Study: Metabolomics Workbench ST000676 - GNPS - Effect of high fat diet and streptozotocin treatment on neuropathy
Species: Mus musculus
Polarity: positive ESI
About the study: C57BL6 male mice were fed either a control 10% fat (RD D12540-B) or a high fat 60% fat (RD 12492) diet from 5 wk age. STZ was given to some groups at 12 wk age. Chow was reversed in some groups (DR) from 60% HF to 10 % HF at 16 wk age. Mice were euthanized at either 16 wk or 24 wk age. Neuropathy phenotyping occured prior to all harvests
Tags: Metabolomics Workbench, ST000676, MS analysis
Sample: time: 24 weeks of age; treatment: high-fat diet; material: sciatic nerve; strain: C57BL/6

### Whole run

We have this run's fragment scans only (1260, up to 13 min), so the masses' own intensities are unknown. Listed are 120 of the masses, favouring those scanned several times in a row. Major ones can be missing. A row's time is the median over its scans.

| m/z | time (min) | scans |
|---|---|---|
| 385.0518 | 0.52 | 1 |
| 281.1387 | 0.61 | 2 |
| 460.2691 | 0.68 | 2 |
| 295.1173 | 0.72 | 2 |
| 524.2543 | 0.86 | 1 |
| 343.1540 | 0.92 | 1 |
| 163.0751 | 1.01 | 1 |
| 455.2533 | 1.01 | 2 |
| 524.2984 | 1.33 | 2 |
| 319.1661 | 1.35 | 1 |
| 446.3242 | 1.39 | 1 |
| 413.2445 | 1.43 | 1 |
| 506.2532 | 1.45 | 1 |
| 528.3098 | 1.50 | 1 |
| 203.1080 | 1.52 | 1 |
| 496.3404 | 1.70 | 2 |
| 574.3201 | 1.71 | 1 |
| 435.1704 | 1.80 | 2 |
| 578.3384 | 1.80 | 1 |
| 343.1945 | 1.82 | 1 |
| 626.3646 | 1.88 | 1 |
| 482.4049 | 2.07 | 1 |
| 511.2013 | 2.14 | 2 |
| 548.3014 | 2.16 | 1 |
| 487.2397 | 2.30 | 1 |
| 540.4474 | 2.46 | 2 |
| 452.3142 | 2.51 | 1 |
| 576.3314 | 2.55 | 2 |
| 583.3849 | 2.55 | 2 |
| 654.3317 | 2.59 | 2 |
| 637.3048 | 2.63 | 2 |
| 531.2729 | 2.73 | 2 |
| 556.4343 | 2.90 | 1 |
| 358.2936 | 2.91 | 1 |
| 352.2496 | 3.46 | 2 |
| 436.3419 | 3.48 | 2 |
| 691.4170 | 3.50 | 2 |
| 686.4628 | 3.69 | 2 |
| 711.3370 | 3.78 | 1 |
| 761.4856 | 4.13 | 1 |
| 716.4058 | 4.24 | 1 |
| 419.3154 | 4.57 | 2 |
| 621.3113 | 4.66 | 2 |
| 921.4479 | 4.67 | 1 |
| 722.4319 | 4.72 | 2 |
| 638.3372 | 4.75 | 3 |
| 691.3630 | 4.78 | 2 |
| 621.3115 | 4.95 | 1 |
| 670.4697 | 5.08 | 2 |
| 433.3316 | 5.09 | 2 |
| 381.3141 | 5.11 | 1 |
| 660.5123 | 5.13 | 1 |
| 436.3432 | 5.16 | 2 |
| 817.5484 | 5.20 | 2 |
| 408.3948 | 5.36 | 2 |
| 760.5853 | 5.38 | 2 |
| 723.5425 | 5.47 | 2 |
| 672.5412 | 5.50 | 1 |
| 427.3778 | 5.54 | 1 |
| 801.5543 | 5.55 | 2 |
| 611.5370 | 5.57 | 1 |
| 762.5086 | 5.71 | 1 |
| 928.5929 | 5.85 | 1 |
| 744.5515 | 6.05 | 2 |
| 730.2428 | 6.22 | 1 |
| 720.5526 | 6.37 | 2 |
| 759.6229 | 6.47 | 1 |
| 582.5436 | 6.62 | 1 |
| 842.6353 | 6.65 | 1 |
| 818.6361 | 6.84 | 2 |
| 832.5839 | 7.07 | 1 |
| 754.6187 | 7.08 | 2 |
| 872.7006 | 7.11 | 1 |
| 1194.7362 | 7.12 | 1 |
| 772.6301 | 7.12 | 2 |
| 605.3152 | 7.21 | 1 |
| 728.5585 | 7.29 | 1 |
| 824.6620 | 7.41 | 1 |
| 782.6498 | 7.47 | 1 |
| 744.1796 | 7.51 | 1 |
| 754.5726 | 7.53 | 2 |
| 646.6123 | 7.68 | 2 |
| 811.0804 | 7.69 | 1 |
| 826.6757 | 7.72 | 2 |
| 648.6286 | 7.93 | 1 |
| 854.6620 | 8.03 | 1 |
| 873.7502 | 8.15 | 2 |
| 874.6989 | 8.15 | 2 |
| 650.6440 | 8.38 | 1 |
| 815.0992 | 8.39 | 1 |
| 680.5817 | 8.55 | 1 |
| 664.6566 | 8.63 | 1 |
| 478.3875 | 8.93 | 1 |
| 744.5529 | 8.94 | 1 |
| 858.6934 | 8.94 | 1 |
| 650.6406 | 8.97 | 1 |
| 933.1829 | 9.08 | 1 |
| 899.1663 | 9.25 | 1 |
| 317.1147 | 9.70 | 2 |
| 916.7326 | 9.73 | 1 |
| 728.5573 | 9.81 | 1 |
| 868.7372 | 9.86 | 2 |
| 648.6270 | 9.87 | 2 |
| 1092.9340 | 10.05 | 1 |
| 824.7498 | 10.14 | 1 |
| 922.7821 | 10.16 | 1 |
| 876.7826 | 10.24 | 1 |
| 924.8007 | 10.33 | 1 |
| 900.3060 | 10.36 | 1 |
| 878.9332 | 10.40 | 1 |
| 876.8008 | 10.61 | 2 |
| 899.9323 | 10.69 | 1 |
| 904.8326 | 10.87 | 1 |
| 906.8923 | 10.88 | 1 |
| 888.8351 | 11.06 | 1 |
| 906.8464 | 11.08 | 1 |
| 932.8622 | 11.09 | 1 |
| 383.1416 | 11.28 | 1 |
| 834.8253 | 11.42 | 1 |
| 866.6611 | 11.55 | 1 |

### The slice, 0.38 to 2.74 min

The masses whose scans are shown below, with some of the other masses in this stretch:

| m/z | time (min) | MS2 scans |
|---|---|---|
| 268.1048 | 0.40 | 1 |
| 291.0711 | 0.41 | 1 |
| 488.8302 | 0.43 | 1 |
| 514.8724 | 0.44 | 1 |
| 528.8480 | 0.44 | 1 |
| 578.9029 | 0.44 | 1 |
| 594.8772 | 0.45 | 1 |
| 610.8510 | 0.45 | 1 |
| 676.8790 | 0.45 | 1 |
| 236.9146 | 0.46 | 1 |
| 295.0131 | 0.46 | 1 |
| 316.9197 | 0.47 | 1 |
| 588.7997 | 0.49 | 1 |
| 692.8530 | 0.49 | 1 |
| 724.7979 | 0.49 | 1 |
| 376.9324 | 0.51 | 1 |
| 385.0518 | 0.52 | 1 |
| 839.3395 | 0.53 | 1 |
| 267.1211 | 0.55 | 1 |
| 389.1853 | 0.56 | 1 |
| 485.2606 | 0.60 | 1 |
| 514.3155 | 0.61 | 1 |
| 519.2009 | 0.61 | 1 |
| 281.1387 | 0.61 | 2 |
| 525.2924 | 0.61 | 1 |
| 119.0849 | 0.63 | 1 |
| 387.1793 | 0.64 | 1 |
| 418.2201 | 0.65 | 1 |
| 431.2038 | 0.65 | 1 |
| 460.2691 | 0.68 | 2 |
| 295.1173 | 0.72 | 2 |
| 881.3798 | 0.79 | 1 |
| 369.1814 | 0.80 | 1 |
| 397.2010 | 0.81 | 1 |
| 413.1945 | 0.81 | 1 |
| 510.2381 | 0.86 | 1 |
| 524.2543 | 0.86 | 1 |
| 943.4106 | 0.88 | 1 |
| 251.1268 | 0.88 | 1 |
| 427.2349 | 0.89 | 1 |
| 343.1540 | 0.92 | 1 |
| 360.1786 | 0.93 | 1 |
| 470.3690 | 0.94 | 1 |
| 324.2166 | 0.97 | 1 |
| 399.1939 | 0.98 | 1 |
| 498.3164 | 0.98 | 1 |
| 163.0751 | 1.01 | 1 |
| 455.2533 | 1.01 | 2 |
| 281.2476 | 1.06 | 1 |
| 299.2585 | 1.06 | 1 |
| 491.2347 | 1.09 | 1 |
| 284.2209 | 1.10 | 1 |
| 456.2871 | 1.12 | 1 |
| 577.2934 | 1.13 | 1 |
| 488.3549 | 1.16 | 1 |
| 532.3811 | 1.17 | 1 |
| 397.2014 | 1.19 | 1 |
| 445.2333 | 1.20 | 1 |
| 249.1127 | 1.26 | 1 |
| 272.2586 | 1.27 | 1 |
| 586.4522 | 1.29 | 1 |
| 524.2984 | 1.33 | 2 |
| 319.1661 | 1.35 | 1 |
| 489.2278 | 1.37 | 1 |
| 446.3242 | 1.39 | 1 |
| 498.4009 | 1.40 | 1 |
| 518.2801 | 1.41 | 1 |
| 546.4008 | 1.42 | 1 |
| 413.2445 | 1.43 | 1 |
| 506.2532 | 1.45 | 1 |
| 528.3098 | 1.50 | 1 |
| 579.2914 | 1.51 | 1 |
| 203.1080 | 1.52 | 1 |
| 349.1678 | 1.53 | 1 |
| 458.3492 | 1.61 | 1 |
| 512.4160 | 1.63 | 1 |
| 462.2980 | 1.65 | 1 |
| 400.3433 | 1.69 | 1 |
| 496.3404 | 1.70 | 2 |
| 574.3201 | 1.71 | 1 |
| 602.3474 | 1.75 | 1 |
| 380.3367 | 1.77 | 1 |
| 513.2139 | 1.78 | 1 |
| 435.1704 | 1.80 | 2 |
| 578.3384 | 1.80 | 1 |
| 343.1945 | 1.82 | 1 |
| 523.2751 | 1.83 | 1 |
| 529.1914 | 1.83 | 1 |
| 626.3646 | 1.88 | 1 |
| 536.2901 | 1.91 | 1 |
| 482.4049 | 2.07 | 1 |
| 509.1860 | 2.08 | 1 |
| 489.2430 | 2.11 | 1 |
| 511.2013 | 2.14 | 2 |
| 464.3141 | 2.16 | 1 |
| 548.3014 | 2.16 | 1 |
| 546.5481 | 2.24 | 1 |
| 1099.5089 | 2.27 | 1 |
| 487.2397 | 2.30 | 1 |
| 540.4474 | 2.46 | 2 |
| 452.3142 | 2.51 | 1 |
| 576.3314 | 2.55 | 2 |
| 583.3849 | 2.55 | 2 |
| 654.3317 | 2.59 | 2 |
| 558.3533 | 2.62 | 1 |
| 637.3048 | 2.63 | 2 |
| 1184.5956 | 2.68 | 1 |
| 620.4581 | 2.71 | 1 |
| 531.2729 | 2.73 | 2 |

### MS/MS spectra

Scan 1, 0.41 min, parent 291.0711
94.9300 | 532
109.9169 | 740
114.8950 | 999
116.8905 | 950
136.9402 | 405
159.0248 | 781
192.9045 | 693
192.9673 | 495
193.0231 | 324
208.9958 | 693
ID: Tentative composition C10H12N4NaO5+. This ion alone may not settle the call.

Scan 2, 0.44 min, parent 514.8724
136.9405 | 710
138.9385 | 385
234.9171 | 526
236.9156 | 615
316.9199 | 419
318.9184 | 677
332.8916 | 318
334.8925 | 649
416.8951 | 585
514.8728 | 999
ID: Reads as inorganic or metal-containing ion.

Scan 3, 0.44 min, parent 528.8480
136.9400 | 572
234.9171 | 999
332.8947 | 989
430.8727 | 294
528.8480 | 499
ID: Reads as inorganic or metal-containing ion.

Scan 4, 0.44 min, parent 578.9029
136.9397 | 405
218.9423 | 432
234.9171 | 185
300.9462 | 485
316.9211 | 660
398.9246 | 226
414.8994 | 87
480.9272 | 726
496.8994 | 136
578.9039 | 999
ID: Reads as inorganic or metal-containing ion.

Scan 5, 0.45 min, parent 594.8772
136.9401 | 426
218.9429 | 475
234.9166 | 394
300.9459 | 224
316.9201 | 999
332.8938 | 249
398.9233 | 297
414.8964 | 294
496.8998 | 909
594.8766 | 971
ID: Reads as inorganic or metal-containing ion.

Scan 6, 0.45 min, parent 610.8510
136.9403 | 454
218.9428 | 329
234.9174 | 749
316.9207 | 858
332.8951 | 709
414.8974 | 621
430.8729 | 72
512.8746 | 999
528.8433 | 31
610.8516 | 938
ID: Reads as inorganic or metal-containing ion.

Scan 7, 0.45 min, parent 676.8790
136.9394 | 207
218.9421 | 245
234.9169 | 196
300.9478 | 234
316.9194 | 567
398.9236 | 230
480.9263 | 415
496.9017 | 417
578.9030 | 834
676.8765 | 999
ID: Reads as inorganic or metal-containing ion.

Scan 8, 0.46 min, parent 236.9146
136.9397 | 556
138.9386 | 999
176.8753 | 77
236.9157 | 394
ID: Reads as inorganic or metal-containing ion. This scan alone may not settle the call.

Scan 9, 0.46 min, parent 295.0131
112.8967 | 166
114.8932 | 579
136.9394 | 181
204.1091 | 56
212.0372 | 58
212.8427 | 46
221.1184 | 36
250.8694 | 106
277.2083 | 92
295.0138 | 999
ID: Reads as inorganic or metal-containing ion.

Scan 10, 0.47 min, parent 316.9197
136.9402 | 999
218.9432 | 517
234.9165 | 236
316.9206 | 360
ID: Likely salt cluster ion: C4H9O8PNaK2+.

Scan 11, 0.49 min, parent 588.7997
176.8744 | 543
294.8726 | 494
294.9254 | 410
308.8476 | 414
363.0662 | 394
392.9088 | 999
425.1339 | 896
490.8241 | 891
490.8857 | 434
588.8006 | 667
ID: Reads as inorganic or metal-containing ion.

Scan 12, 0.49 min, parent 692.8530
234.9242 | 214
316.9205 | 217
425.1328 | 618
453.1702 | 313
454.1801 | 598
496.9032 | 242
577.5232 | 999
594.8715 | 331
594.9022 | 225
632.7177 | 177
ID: Reads as inorganic or metal-containing ion.

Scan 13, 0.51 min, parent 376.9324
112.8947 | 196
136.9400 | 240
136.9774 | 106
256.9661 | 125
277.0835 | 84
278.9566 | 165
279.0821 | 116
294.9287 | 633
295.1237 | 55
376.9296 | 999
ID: Reads as inorganic or metal-containing ion.

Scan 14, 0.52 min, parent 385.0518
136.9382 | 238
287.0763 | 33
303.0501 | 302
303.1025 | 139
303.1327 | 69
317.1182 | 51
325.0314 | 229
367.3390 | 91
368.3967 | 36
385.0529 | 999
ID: Neutral losses: C2H4O2 to 325.0314, H3PO4 to 287.0763.

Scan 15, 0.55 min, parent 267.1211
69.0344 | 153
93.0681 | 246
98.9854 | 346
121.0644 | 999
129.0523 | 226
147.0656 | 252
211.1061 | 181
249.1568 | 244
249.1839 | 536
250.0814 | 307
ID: Neutral losses: C6H10O4 to 121.0644. Fragments with one fitting formula: 69.0344 C4H5O+.

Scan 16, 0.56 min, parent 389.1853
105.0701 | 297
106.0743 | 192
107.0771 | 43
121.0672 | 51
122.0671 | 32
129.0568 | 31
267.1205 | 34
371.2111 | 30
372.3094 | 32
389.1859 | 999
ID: Fragments with one fitting formula: 105.0701 C8H9+. Formula candidates: C24H25N2O3+, score 0.71; C16H29N4O5S+, score 0.29. Top candidate: [M+H]+ of C24H24N2O3.

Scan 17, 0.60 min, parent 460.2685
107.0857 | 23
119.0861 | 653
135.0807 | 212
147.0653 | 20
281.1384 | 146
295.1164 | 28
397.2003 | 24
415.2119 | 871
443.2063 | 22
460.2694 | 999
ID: Neutral losses: C2H7N to 415.2119. Tentative composition C26H38NO6+.

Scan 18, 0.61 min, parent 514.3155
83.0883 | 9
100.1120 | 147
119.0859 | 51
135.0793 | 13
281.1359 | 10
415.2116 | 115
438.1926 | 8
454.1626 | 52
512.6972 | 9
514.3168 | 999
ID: Fragments with one fitting formula: 119.0859 C9H11+, 100.1120 C6H14N+.

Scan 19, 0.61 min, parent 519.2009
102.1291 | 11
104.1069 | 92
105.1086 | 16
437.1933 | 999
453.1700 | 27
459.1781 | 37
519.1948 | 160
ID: Tentative composition C28H32NaO8+.

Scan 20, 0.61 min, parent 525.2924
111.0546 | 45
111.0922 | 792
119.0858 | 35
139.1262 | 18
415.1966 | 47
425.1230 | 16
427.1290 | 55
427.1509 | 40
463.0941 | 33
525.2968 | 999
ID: Fragments with one fitting formula: 111.0922 C6H11N2+, 111.0546 C5H7N2O+.

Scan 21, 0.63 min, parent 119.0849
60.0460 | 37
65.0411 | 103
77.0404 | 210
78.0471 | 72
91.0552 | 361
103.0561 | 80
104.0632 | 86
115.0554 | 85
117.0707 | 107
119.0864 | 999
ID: Tentative composition C9H11+. Possibly formed in the source.

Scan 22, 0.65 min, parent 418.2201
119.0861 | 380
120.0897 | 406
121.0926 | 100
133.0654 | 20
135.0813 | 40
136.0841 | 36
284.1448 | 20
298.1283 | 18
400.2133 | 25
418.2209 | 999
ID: Fragments with one fitting formula: 135.0813 C9H11O+, 119.0861 C9H11+.

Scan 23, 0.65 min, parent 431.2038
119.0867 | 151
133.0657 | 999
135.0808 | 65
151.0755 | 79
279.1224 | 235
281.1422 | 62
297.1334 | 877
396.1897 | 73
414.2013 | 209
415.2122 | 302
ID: Ion C24H31O7+, likely [M+H]+ of C24H30O7; structure open.

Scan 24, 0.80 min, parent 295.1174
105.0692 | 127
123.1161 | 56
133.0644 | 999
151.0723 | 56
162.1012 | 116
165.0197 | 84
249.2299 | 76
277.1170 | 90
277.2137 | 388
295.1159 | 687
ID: Neutral losses: C6H10O5 to 133.0644. Fragments with one fitting formula: 105.0692 C8H9+.

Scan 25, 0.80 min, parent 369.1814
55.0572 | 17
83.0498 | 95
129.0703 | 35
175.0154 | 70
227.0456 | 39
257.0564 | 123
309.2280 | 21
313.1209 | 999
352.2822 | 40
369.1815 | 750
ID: Neutral losses: C4H8 to 313.1209. Tentative composition C21H25N2O4+. This scan alone may not settle the call.

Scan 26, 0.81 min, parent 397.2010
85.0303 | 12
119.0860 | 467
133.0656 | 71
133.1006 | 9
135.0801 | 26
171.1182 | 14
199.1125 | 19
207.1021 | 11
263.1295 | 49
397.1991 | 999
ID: The ion is C24H29O5+.
Possible structures for C24H30O6 [M+H-H2O]+ (probability):
- Dimethyldibenzylidene sorbitol, Cc1ccc(C2OC3COC(c4ccc(C)c(C)c4)OC3C(C(O)CO)O2)cc1C 0.21
- Cc1ccc(C)c(C2OC3COC(c4cc(C)ccc4C)OC3C(C(O)CO)O2)c1 0.07
- other 0.72

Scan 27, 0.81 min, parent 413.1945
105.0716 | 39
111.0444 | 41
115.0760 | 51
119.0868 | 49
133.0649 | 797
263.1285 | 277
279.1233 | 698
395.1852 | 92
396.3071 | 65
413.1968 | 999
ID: Neutral losses: H2O to 395.1852. Ion C24H29O6+, likely [M+H]+ of C24H28O6; structure open.

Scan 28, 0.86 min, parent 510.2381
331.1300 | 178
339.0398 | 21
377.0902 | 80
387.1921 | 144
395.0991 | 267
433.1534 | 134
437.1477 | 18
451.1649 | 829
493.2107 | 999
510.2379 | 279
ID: Neutral losses: NH3 to 493.2107, C3H9N to 451.1649. Ion C22H42NO8P2+, likely [M+NH4]+ of C22H38O8P2; structure open. This scan alone may not settle the call.

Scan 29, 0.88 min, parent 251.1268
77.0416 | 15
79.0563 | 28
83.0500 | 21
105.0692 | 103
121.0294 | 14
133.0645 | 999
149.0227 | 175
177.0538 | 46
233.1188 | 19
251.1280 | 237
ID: Ion C14H19O4+, likely [M+H]+ of C14H18O4; structure open. Likely class: Benzene and substituted derivatives.

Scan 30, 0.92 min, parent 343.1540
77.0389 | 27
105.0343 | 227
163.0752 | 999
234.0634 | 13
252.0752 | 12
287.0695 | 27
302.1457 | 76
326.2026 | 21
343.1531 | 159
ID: Tentatively Di(propylene glycol) dibenzoate, CC(COCC(C)OC(=O)c1ccccc1)OC(=O)c1ccccc1 (C20H22O5, [M+H]+). Likely class: Benzene and substituted derivatives.
Possible structures for C20H22O5 [M+H]+ (probability):
- Di(propylene glycol) dibenzoate, CC(COCC(C)OC(=O)c1ccccc1)OC(=O)c1ccccc1 0.69
- 2-(2-benzoyloxypropoxy)propyl benzoate, CC(COC(=O)c1ccccc1)OCC(C)OC(=O)c1ccccc1 0.09
- 3-(3-benzoyloxypropoxy)propyl benzoate, O=C(OCCCOCCCOC(=O)c1ccccc1)c1ccccc1 0.08
- 2-(1-benzoyloxypropan-2-yloxy)propyl benzoate, CC(COC(=O)c1ccccc1)OC(C)COC(=O)c1ccccc1 0.08
- other 0.06

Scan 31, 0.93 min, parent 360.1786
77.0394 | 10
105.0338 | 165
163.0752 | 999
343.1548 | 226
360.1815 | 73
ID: Tentatively Di(propylene glycol) dibenzoate, CC(COCC(C)OC(=O)c1ccccc1)OC(=O)c1ccccc1 or a related isomer (C20H22O5, [M+NH4]+).
Possible structures for C20H22O5 [M+NH4]+ (probability):
- Di(propylene glycol) dibenzoate, CC(COCC(C)OC(=O)c1ccccc1)OC(=O)c1ccccc1 0.40
- 3-(3-benzoyloxypropoxy)propyl benzoate, O=C(OCCCOCCCOC(=O)c1ccccc1)c1ccccc1 0.08
- 2-(2-benzoyloxypropoxy)propyl benzoate, CC(COC(=O)c1ccccc1)OCC(C)OC(=O)c1ccccc1 0.04
- 2-(1-benzoyloxypropan-2-yloxy)propyl benzoate, CC(COC(=O)c1ccccc1)OC(C)COC(=O)c1ccccc1 0.03
- other 0.45

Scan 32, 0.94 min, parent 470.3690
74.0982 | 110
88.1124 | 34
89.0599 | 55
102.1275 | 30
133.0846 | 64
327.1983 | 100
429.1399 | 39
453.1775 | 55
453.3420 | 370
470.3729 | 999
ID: Neutral losses: NH3 to 453.3420. Fragments with one fitting formula: 102.1275 C6H16N+, 89.0599 C4H9O2+, 88.1124 C5H14N+.

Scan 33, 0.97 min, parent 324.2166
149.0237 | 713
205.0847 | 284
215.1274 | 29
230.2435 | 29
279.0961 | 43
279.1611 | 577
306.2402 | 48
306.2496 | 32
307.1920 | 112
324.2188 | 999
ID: Tentative composition C18H30NO4+. This scan alone may not settle the call.

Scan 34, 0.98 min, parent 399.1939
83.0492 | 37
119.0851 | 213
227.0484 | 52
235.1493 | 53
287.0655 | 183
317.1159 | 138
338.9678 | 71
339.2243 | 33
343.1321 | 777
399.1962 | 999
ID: Neutral losses: C4H8 to 343.1321. Fragments with one fitting formula: 119.0851 C9H11+. Formula candidates: C19H31N2O5S+, score 0.26.

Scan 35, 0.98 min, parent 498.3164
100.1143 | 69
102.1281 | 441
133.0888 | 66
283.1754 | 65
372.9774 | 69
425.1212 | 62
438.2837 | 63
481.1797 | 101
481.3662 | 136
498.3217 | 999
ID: Fragments with one fitting formula: 102.1281 C6H16N+.

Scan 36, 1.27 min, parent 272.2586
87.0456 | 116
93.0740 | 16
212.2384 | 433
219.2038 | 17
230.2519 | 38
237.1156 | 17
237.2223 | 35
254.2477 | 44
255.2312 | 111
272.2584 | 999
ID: Ion C16H34NO2+, likely [M+H]+ of C16H33NO2; structure open.
Possible structures for C16H33NO2 [M+H]+ (probability):
- CCCCCCCCCCCCNCCOC(C)=O (in silico) 0.13
- other 0.87

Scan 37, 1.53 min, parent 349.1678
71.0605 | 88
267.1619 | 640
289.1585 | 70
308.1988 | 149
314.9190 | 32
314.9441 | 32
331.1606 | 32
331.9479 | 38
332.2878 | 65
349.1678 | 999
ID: Fragments with one fitting formula: 71.0605 C3H7N2+. Formula candidates: C18H26N2O3P+, score 0.38.

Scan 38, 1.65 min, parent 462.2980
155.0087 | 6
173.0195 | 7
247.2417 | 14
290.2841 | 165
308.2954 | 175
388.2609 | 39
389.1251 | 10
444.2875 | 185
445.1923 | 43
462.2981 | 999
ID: Ion C23H45NO6P+; neutral C23H44NO6P, RDBE 3; structure open.

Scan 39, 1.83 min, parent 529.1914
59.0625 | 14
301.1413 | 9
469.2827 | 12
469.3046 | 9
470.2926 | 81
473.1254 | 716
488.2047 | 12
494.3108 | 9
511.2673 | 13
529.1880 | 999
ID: Formula candidates: C22H34NaO13+, score 0.09.

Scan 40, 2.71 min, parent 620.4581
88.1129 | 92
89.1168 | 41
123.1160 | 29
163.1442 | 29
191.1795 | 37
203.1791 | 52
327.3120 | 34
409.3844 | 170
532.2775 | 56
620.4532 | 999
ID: Fragments with one fitting formula: 163.1442 C7H19N2O2+, 88.1129 C5H14N+.

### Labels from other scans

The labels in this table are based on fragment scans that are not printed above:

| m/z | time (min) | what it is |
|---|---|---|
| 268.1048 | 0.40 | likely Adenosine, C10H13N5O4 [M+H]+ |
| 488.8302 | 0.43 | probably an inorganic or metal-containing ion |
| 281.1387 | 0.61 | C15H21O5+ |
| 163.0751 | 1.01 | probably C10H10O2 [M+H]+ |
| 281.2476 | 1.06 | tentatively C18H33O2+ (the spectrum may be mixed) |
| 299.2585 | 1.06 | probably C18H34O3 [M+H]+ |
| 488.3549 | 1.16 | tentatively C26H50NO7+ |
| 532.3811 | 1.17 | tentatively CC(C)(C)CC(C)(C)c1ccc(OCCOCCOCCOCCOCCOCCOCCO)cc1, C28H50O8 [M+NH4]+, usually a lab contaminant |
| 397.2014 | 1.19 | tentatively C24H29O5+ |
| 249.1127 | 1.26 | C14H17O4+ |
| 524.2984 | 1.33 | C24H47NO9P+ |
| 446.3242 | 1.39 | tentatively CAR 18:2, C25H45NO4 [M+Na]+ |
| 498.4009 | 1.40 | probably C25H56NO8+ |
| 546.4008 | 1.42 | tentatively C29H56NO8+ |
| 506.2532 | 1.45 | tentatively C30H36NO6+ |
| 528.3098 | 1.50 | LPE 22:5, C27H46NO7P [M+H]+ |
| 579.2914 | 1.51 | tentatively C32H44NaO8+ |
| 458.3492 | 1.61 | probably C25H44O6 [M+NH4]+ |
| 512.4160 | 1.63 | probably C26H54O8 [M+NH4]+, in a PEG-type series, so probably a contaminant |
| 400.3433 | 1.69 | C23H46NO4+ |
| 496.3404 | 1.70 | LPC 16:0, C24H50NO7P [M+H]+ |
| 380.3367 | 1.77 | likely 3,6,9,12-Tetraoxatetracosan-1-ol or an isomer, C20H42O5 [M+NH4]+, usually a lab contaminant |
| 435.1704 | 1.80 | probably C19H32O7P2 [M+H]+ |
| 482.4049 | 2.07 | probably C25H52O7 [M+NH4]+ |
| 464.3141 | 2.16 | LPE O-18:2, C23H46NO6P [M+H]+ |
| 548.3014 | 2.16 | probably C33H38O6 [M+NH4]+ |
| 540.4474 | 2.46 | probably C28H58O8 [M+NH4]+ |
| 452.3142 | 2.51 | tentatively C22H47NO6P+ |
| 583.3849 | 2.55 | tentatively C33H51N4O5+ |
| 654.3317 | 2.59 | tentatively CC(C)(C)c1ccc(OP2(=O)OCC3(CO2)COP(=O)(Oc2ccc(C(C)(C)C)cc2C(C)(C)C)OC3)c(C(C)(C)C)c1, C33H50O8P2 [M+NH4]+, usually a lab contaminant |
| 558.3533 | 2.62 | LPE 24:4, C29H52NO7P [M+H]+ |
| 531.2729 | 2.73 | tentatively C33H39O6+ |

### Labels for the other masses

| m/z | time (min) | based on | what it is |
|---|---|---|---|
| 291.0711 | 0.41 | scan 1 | tentatively C10H12N4NaO5+ |
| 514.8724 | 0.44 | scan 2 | probably an inorganic or metal-containing ion |
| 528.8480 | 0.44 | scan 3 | probably an inorganic or metal-containing ion |
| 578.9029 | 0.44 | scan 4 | probably an inorganic or metal-containing ion |
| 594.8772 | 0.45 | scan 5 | probably an inorganic or metal-containing ion |
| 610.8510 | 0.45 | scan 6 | probably an inorganic or metal-containing ion |
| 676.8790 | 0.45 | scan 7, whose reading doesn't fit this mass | unknown |
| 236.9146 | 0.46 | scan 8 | probably an inorganic or metal-containing ion |
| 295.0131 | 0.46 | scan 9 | probably an inorganic or metal-containing ion |
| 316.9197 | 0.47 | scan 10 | probably a salt cluster ion |
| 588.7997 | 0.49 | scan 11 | probably an inorganic or metal-containing ion |
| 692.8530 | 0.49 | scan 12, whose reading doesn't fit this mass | unknown |
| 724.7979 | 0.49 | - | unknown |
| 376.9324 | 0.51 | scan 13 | probably an inorganic or metal-containing ion |
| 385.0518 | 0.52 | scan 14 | unknown |
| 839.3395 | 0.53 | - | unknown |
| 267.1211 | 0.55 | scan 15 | unknown |
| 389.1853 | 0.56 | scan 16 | unknown |
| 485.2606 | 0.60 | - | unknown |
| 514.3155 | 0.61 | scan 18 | unknown |
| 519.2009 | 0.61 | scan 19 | tentatively C28H32NaO8+ |
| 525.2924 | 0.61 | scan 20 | unknown |
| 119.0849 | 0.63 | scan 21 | tentatively C9H11+ |
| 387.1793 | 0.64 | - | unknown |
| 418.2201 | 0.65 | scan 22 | unknown |
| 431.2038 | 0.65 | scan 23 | probably C24H30O7 [M+H]+ |
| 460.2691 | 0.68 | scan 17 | tentatively C26H38NO6+ |
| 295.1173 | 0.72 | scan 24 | unknown |
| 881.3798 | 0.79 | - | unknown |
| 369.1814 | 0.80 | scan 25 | tentatively C21H25N2O4+ |
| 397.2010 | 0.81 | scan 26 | C24H29O5+ |
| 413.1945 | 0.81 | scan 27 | probably C24H28O6 [M+H]+ |
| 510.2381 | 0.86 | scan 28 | probably C22H38O8P2 [M+NH4]+ |
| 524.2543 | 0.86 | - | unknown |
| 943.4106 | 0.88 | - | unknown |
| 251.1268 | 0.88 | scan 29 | probably C14H18O4 [M+H]+ |
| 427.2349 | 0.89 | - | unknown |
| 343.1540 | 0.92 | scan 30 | tentatively Di(propylene glycol) dibenzoate, C20H22O5 [M+H]+, usually a lab contaminant |
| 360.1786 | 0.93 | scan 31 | tentatively Di(propylene glycol) dibenzoate or an isomer, C20H22O5 [M+NH4]+, usually a lab contaminant |
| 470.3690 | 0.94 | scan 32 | unknown |
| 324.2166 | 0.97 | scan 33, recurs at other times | tentatively C18H30NO4+ (perhaps background, or a peak's tail) |
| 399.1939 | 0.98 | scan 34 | unknown |
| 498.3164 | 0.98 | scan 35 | unknown |
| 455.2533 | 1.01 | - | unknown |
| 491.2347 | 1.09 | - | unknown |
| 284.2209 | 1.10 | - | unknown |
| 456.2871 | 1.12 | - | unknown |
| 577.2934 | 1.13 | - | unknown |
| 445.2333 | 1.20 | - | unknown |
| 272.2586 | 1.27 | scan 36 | probably C16H33NO2 [M+H]+ |
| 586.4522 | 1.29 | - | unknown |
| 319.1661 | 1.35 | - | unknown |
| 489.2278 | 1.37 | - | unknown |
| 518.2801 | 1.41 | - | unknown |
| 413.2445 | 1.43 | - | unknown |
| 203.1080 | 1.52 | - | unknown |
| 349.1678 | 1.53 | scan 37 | unknown |
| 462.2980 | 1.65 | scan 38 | C23H45NO6P+ |
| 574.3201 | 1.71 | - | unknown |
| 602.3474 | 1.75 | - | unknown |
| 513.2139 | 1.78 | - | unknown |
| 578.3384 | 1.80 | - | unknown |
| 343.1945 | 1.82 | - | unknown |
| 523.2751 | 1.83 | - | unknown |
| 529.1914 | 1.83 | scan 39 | unknown |
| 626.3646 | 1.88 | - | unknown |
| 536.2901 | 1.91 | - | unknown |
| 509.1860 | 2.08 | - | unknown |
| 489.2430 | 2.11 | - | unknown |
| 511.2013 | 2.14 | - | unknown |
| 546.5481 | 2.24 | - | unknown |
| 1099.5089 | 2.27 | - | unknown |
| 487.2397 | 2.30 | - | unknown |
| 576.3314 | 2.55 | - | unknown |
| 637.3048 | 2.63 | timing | probably [M+H]+ of the molecule that gives 654.3317 (C33H50O8P2), usually a lab contaminant |
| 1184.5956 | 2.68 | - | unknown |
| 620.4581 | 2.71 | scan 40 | unknown |

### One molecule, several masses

- At 2.59 min, 2 masses probably come from one molecule, tentatively CC(C)(C)c1ccc(OP2(=O)OCC3(CO2)COP(=O)(Oc2ccc(C(C)(C)C)cc2C(C)(C)C)OC3)c(C(C)(C)C)c1 (C33H50O8P2), usually a lab contaminant: 654.3317 [M+NH4]+ and 637.3048 [M+H]+.